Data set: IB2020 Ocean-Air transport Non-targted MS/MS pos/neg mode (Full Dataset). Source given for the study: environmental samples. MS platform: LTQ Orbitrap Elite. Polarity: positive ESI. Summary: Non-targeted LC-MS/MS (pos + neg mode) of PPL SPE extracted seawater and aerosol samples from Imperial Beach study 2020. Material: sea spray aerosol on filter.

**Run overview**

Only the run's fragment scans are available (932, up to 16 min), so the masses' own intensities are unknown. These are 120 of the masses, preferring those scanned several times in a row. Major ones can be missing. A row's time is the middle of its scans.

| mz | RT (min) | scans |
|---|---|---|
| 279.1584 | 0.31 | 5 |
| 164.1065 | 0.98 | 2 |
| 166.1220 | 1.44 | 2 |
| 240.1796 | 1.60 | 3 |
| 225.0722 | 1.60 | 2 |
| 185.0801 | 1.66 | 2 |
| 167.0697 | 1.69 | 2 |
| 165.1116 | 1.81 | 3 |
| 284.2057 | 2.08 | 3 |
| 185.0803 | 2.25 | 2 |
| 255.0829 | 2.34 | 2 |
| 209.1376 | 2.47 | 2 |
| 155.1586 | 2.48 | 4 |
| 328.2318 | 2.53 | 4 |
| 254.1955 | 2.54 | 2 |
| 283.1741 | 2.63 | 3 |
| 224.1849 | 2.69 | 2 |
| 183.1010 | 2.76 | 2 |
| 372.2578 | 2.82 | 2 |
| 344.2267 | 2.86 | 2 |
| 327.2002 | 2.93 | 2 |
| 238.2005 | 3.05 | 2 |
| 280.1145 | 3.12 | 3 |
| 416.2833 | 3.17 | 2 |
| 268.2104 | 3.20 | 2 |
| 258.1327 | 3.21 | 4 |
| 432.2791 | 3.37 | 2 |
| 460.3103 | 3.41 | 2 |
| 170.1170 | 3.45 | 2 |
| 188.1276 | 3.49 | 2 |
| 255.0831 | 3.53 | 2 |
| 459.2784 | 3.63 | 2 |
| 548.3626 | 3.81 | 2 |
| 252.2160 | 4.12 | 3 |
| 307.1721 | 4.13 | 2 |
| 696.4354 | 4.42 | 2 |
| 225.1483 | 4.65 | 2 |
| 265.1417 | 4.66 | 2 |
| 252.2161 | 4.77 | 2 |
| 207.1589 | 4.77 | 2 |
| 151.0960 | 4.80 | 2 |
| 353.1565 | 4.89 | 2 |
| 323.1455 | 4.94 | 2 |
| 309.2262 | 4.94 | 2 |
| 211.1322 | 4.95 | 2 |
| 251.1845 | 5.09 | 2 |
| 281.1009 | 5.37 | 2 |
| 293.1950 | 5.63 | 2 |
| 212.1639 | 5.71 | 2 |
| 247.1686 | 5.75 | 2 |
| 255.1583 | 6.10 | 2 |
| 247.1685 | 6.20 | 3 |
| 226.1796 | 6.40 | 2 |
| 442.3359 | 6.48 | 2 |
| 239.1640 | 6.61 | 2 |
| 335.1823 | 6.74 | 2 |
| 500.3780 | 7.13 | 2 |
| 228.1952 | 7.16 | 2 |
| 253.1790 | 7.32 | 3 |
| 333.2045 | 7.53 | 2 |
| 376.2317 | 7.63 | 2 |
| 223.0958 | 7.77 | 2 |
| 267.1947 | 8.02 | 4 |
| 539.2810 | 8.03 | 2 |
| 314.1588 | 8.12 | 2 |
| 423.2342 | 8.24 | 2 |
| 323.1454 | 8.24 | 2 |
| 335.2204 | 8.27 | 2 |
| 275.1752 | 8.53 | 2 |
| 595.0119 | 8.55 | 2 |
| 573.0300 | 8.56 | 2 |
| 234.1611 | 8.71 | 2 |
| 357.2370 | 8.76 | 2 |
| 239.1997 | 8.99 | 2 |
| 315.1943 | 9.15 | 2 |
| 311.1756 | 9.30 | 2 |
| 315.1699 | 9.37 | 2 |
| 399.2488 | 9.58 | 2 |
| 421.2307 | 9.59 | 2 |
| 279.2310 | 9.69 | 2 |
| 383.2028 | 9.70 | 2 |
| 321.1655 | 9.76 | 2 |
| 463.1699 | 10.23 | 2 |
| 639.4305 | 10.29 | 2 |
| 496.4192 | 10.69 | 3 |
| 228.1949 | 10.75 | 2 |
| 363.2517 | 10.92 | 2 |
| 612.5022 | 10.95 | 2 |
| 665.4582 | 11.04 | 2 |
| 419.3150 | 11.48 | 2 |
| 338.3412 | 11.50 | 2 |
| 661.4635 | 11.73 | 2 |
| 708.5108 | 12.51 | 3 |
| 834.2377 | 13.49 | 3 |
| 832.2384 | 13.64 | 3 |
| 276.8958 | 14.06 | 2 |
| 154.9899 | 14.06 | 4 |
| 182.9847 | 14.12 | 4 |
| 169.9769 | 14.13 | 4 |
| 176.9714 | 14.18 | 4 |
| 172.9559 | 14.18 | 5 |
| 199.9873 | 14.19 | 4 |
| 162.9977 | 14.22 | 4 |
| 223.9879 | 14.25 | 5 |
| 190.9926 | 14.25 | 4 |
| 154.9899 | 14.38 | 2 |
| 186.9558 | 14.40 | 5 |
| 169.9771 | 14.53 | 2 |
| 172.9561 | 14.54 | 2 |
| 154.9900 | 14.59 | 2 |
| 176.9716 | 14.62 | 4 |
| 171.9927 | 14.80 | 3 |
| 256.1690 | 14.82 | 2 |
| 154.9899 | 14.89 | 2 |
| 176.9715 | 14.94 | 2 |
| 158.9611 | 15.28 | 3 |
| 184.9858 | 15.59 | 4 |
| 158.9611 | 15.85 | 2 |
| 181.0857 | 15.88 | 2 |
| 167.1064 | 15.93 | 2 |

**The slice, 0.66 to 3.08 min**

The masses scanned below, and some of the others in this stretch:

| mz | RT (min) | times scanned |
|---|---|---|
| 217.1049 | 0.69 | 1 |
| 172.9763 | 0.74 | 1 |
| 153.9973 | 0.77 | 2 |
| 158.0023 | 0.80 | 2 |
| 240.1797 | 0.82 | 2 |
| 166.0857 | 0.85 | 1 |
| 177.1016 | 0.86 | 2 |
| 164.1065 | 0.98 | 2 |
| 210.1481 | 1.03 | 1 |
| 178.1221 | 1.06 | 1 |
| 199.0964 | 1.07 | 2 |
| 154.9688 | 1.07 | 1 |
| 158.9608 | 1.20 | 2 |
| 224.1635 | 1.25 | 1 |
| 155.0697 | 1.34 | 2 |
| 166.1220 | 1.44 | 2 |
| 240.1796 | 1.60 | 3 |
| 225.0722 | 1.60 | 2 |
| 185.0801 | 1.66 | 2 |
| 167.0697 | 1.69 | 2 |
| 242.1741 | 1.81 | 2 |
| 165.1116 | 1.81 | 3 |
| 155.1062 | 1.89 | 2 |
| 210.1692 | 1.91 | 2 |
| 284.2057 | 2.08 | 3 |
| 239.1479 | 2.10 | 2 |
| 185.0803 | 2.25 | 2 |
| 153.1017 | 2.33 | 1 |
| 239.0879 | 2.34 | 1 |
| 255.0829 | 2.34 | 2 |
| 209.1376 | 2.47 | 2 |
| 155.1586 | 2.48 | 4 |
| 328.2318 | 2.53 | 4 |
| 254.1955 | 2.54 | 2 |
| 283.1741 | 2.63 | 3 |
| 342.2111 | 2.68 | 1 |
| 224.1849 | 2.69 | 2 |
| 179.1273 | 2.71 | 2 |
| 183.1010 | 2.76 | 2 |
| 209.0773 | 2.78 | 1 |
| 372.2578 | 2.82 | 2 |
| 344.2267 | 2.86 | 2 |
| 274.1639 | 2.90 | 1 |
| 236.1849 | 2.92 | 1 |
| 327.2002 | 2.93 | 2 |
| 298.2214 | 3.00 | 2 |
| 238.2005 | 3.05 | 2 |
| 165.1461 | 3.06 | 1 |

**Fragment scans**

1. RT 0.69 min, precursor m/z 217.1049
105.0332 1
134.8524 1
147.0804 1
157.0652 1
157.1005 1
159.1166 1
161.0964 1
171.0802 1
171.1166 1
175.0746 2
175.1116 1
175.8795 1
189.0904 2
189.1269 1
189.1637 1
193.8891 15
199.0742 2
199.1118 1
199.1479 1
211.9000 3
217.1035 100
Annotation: Small ions: 171.1166 C13H15+, 159.1166 C12H15+.

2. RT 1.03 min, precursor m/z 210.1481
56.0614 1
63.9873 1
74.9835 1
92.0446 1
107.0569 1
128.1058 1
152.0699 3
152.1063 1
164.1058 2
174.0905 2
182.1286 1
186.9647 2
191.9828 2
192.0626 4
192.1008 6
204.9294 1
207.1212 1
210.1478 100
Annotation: C12H20NO2+; most likely C12H19NO2 as [M+H]+. No structure assigned.

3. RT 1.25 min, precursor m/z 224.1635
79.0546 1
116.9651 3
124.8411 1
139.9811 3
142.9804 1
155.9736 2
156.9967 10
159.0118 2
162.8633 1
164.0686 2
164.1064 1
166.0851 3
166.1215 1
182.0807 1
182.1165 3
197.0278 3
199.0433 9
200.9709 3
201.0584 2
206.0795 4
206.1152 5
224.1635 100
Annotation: Best ion formula, uncertain: C13H22NO2+.

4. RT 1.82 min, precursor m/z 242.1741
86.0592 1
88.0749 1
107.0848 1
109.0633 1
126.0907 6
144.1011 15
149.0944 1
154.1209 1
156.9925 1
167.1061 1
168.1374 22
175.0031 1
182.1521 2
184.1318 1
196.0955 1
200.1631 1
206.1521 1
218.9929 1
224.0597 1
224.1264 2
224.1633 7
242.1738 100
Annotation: C13H24NO3+; most likely C13H23NO3 as [M+H]+. No structure assigned.
Peak assignments: 242.1738 = C13H24NO3+ (precursor); 224.1633 = C13H22NO2+ (H2O lost); 200.1631 = C11H22NO2+ (C2H2O lost); 168.1374 = C10H18NO+ (C3H6O2 lost); 144.1011 = C7H14NO2+ (C6H10O lost); 126.0907 = C7H12NO+ (C6H12O2 lost); 107.0848 = C8H11+ (C5H13NO3 lost); 88.0749 = C4H10NO+ (C9H14O2 lost)

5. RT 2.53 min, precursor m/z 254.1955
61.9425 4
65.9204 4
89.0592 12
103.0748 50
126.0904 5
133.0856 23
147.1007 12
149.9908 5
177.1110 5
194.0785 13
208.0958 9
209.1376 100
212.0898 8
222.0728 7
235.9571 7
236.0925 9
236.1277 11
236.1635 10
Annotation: C11H28NO5+; most likely C11H24O5 as [M+NH4]+. No structure assigned. Likely class: Organooxygen compounds.
Peak assignments: 209.1376 = C9H21O5+ (C2H7N lost); 177.1110 = C8H17O4+; 133.0856 = C6H13O3+; 103.0748 = C5H11O2+; 89.0592 = C4H9O2+
Chance of each structure for C11H24O5 [M+NH4]+: 1-[2-[2-(2-ethoxyethoxy)ethoxy]ethoxy]-2-methoxyethane, CCOCCOCCOCCOCCOC, p=0.15; not listed, p=0.85

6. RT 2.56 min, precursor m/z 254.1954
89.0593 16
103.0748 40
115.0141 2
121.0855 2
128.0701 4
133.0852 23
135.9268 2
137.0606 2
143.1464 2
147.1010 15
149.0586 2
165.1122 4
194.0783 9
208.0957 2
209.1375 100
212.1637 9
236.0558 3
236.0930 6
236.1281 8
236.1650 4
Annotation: C11H28NO5+; most likely C11H24O5 as [M+NH4]+. No structure assigned. Likely class: Organooxygen compounds.
Peak assignments: 209.1375 = C9H21O5+ (C2H7N lost); 165.1122 = C7H17O4+ (C4H11NO lost); 133.0852 = C6H13O3+; 103.0748 = C5H11O2+; 89.0593 = C4H9O2+
Chance of each structure for C11H24O5 [M+NH4]+: 1-[2-[2-(2-ethoxyethoxy)ethoxy]ethoxy]-2-methoxyethane, CCOCCOCCOCCOCCOC, p=0.21; not listed, p=0.79

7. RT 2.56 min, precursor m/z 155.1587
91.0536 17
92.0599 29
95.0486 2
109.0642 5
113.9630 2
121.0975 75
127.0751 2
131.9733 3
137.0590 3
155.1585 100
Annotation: Not annotated.

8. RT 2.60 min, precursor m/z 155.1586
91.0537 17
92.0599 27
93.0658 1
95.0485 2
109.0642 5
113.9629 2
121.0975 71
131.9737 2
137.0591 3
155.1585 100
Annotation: No annotation.

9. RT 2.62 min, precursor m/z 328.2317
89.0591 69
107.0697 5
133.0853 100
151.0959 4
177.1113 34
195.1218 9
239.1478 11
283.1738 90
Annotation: Tentatively CCOCCOCCOCCOCCOCCOCCO (C14H30O7, [M+NH4]+). Likely class: Organooxygen compounds.
Peak assignments: 283.1738 = C12H27O7+ (C2H7N lost); 239.1478 = C10H23O6+ (C4H11NO lost); 195.1218 = C8H19O5+ (C6H15NO2 lost); 177.1113 = C8H17O4+; 151.0959 = C6H15O4+ (C8H19NO3 lost); 133.0853 = C6H13O3+; 107.0697 = C4H11O3+; 89.0591 = C4H9O2+
Chance of each structure for C14H30O7 [M+NH4]+: CCOCCOCCOCCOCCOCCOCCO, p=0.63; not listed, p=0.37

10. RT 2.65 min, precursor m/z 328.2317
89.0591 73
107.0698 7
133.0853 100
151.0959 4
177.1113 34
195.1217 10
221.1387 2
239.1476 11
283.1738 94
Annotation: Tentatively CCOCCOCCOCCOCCOCCOCCO (C14H30O7, [M+NH4]+). Likely class: Organooxygen compounds.
Peak assignments: 283.1738 = C12H27O7+ (C2H7N lost); 239.1476 = C10H23O6+ (C4H11NO lost); 195.1217 = C8H19O5+ (C6H15NO2 lost); 177.1113 = C8H17O4+; 133.0853 = C6H13O3+; 107.0698 = C4H11O3+; 89.0591 = C4H9O2+
Chance of each structure for C14H30O7 [M+NH4]+: CCOCCOCCOCCOCCOCCOCCO, p=0.63; not listed, p=0.37

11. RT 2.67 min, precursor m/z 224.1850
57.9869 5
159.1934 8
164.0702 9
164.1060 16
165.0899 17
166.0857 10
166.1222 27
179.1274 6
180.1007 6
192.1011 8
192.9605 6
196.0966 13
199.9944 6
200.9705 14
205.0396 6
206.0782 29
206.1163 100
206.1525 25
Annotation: Unknown.

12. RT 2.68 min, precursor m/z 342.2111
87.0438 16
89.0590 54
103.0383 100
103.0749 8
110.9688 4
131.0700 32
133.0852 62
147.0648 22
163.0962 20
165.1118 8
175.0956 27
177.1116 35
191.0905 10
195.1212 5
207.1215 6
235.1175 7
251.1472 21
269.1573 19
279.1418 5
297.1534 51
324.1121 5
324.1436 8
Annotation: [M+NH4]+ of C14H28O8; a weak lead is CCOC(=O)COCCOCCOCCOCCOCCO or something close to it.
Peak assignments: 297.1534 = C12H25O8+ (C2H7N lost); 251.1472 = C11H23O6+ (C3H9NO2 lost); 207.1215 = C9H19O5+ (C5H13NO3 lost); 195.1212 = C8H19O5+ (C6H13NO3 lost); 177.1116 = C8H17O4+ (C6H15NO4 lost); 175.0956 = C8H15O4+; 165.1118 = C7H17O4+ (C7H15NO4 lost); 163.0962 = C7H15O4+ (C7H17NO4 lost); 147.0648 = C6H11O4+; 133.0852 = C6H13O3+; 131.0700 = C6H11O3+; 103.0749 = C5H11O2+; 103.0383 = C4H7O3+; 89.0590 = C4H9O2+; 87.0438 = C4H7O2+
Chance of each structure for C14H28O8 [M+NH4]+: CCOC(=O)COCCOCCOCCOCCOCCO, p=0.42; not listed, p=0.58

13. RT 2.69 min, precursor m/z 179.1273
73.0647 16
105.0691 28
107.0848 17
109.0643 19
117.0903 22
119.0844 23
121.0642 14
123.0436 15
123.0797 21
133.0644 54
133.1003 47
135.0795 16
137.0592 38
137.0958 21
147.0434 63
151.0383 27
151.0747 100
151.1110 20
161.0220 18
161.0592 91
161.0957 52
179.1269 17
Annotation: Ion formula C8H19O4+; adduct and structure open.

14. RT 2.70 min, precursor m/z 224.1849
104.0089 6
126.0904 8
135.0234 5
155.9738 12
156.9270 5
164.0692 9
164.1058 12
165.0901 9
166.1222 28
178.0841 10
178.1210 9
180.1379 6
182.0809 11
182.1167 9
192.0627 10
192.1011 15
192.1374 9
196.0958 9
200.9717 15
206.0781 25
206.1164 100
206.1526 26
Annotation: Unknown.

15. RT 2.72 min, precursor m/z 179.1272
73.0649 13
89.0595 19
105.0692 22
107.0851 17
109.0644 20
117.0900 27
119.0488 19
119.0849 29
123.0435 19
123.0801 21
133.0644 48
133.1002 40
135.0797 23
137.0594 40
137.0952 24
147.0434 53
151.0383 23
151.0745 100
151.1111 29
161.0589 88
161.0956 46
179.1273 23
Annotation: Ion formula C8H19O4+; adduct and structure open.

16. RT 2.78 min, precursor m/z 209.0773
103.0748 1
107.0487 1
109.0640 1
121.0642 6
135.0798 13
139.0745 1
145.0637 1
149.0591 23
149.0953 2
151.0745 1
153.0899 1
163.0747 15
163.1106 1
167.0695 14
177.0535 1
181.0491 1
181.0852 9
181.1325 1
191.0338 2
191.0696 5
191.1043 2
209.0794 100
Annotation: C11H13O4+; most likely C11H12O4 as [M+H]+. No structure assigned.
Peak assignments: 209.0794 = C11H13O4+ (precursor); 191.0696 = C11H11O3+ (H2O lost); 181.0852 = C10H13O3+ (CO lost); 181.0491 = C9H9O4+ (C2H4 lost); 167.0695 = C9H11O3+ (C2H2O lost); 163.0747 = C10H11O2+ (CH2O2 lost); 151.0745 = C9H11O2+ (C2H2O2 lost); 149.0591 = C9H9O2+ (C2H4O2 lost); 135.0798 = C9H11O+ (C2H2O3 lost); 121.0642 = C8H9O+ (C3H4O3 lost); 107.0487 = C7H7O+ (C4H6O3 lost)

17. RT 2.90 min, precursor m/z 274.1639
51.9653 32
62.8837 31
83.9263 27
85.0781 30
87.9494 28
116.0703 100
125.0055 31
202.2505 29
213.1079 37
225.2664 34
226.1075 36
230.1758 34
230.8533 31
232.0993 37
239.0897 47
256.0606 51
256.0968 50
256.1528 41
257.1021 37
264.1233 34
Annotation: Best ion formula, uncertain: C13H24NO5+.

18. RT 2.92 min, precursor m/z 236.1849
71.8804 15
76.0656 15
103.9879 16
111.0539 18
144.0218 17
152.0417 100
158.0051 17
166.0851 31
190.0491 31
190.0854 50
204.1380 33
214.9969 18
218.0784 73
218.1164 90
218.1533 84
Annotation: Best ion formula, uncertain: C11H26NO4+. This ion alone may not settle the call.

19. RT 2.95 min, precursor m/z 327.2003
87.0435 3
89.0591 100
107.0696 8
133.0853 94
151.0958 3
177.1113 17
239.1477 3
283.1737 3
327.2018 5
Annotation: Likely heptaethylene glycol, OCCOCCOCCOCCOCCOCCOCCO or a close isomer (C14H30O8, [M+H]+).
Peak assignments: 327.2018 = C14H31O8+ (precursor); 177.1113 = C8H17O4+ (C6H14O4 lost); 133.0853 = C6H13O3+ (C8H18O5 lost); 107.0696 = C4H11O3+; 89.0591 = C4H9O2+
Chance of each structure for C14H30O8 [M+H]+: heptaethylene glycol, OCCOCCOCCOCCOCCOCCOCCO, p=0.43; not listed, p=0.57

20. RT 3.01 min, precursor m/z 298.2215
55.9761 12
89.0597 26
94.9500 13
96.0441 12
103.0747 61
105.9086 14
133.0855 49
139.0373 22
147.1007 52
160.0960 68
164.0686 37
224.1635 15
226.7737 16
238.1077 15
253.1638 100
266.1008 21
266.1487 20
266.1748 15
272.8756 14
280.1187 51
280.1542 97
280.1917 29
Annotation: Best ion formula, uncertain: C13H32NO6+. A better scan would help confirm this.

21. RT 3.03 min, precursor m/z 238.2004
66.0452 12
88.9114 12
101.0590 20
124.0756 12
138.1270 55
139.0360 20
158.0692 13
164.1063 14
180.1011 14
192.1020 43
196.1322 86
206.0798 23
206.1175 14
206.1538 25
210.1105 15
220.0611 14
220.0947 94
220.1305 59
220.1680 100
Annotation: Unknown.

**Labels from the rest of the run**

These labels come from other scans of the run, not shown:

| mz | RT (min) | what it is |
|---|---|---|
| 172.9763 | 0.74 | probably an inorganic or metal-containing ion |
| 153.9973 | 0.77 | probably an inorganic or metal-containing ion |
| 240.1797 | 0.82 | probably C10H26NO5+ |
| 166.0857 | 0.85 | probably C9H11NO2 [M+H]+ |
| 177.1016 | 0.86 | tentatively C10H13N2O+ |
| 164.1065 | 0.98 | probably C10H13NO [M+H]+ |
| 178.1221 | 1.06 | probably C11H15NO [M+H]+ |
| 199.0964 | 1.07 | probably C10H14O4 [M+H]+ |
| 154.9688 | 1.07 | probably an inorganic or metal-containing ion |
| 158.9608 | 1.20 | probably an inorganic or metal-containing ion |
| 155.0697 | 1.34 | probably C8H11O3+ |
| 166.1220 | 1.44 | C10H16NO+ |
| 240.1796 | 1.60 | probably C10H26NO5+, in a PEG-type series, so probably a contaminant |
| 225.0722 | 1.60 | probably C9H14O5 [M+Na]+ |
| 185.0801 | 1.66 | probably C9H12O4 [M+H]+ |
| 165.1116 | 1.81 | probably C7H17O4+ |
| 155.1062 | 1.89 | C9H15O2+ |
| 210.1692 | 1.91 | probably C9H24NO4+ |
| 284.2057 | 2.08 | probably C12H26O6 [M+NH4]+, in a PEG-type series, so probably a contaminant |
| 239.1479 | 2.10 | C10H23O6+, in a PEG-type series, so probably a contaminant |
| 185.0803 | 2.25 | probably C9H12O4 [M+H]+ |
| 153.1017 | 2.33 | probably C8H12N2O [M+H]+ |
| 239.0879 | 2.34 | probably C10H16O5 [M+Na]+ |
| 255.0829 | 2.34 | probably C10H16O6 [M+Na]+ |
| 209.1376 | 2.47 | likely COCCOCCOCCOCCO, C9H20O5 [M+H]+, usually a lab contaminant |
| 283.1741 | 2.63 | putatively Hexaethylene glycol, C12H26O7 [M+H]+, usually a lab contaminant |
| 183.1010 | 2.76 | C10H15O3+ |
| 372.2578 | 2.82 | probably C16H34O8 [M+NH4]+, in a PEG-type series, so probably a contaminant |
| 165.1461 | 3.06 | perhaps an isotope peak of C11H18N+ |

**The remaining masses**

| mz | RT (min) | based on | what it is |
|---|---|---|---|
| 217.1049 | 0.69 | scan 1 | no label |
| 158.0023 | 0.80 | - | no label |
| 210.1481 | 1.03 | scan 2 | probably C12H19NO2 [M+H]+ |
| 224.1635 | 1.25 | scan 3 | tentatively C13H22NO2+ |
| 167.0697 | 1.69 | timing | probably [M+H-H2O]+ of the molecule that gives 185.0801 (C9H12O4) |
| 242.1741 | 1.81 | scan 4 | probably C13H23NO3 [M+H]+ |
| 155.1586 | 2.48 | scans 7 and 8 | no label |
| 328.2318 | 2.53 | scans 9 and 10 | tentatively CCOCCOCCOCCOCCOCCOCCO, C14H30O7 [M+NH4]+, usually a lab contaminant |
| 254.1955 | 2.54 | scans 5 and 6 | probably C11H24O5 [M+NH4]+ |
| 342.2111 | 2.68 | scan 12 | tentatively CCOC(=O)COCCOCCOCCOCCOCCO or an isomer, C14H28O8 [M+NH4]+, usually a lab contaminant |
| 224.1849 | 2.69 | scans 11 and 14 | no label |
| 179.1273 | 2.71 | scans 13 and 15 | probably C8H19O4+ |
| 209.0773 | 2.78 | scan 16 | probably C11H12O4 [M+H]+ |
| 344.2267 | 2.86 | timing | probably [M+NH4]+ of the molecule that gives 327.2002 (likely heptaethylene glycol or an isomer), usually a lab contaminant |
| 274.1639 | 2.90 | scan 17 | tentatively C13H24NO5+ |
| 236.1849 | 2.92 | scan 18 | tentatively C11H26NO4+ |
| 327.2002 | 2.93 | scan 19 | likely heptaethylene glycol or an isomer, C14H30O8 [M+H]+, usually a lab contaminant |
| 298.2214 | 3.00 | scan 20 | tentatively C13H32NO6+ |
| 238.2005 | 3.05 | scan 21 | no label |

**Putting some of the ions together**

- At 1.66 min, 2 masses probably come from one molecule, C9H12O4: 185.0801 [M+H]+ and 167.0697 [M+H-H2O]+.
- At 2.93 min, 2 masses probably come from one molecule, likely heptaethylene glycol or an isomer (C14H30O8), usually a lab contaminant: 327.2002 [M+H]+ and 344.2267 [M+NH4]+.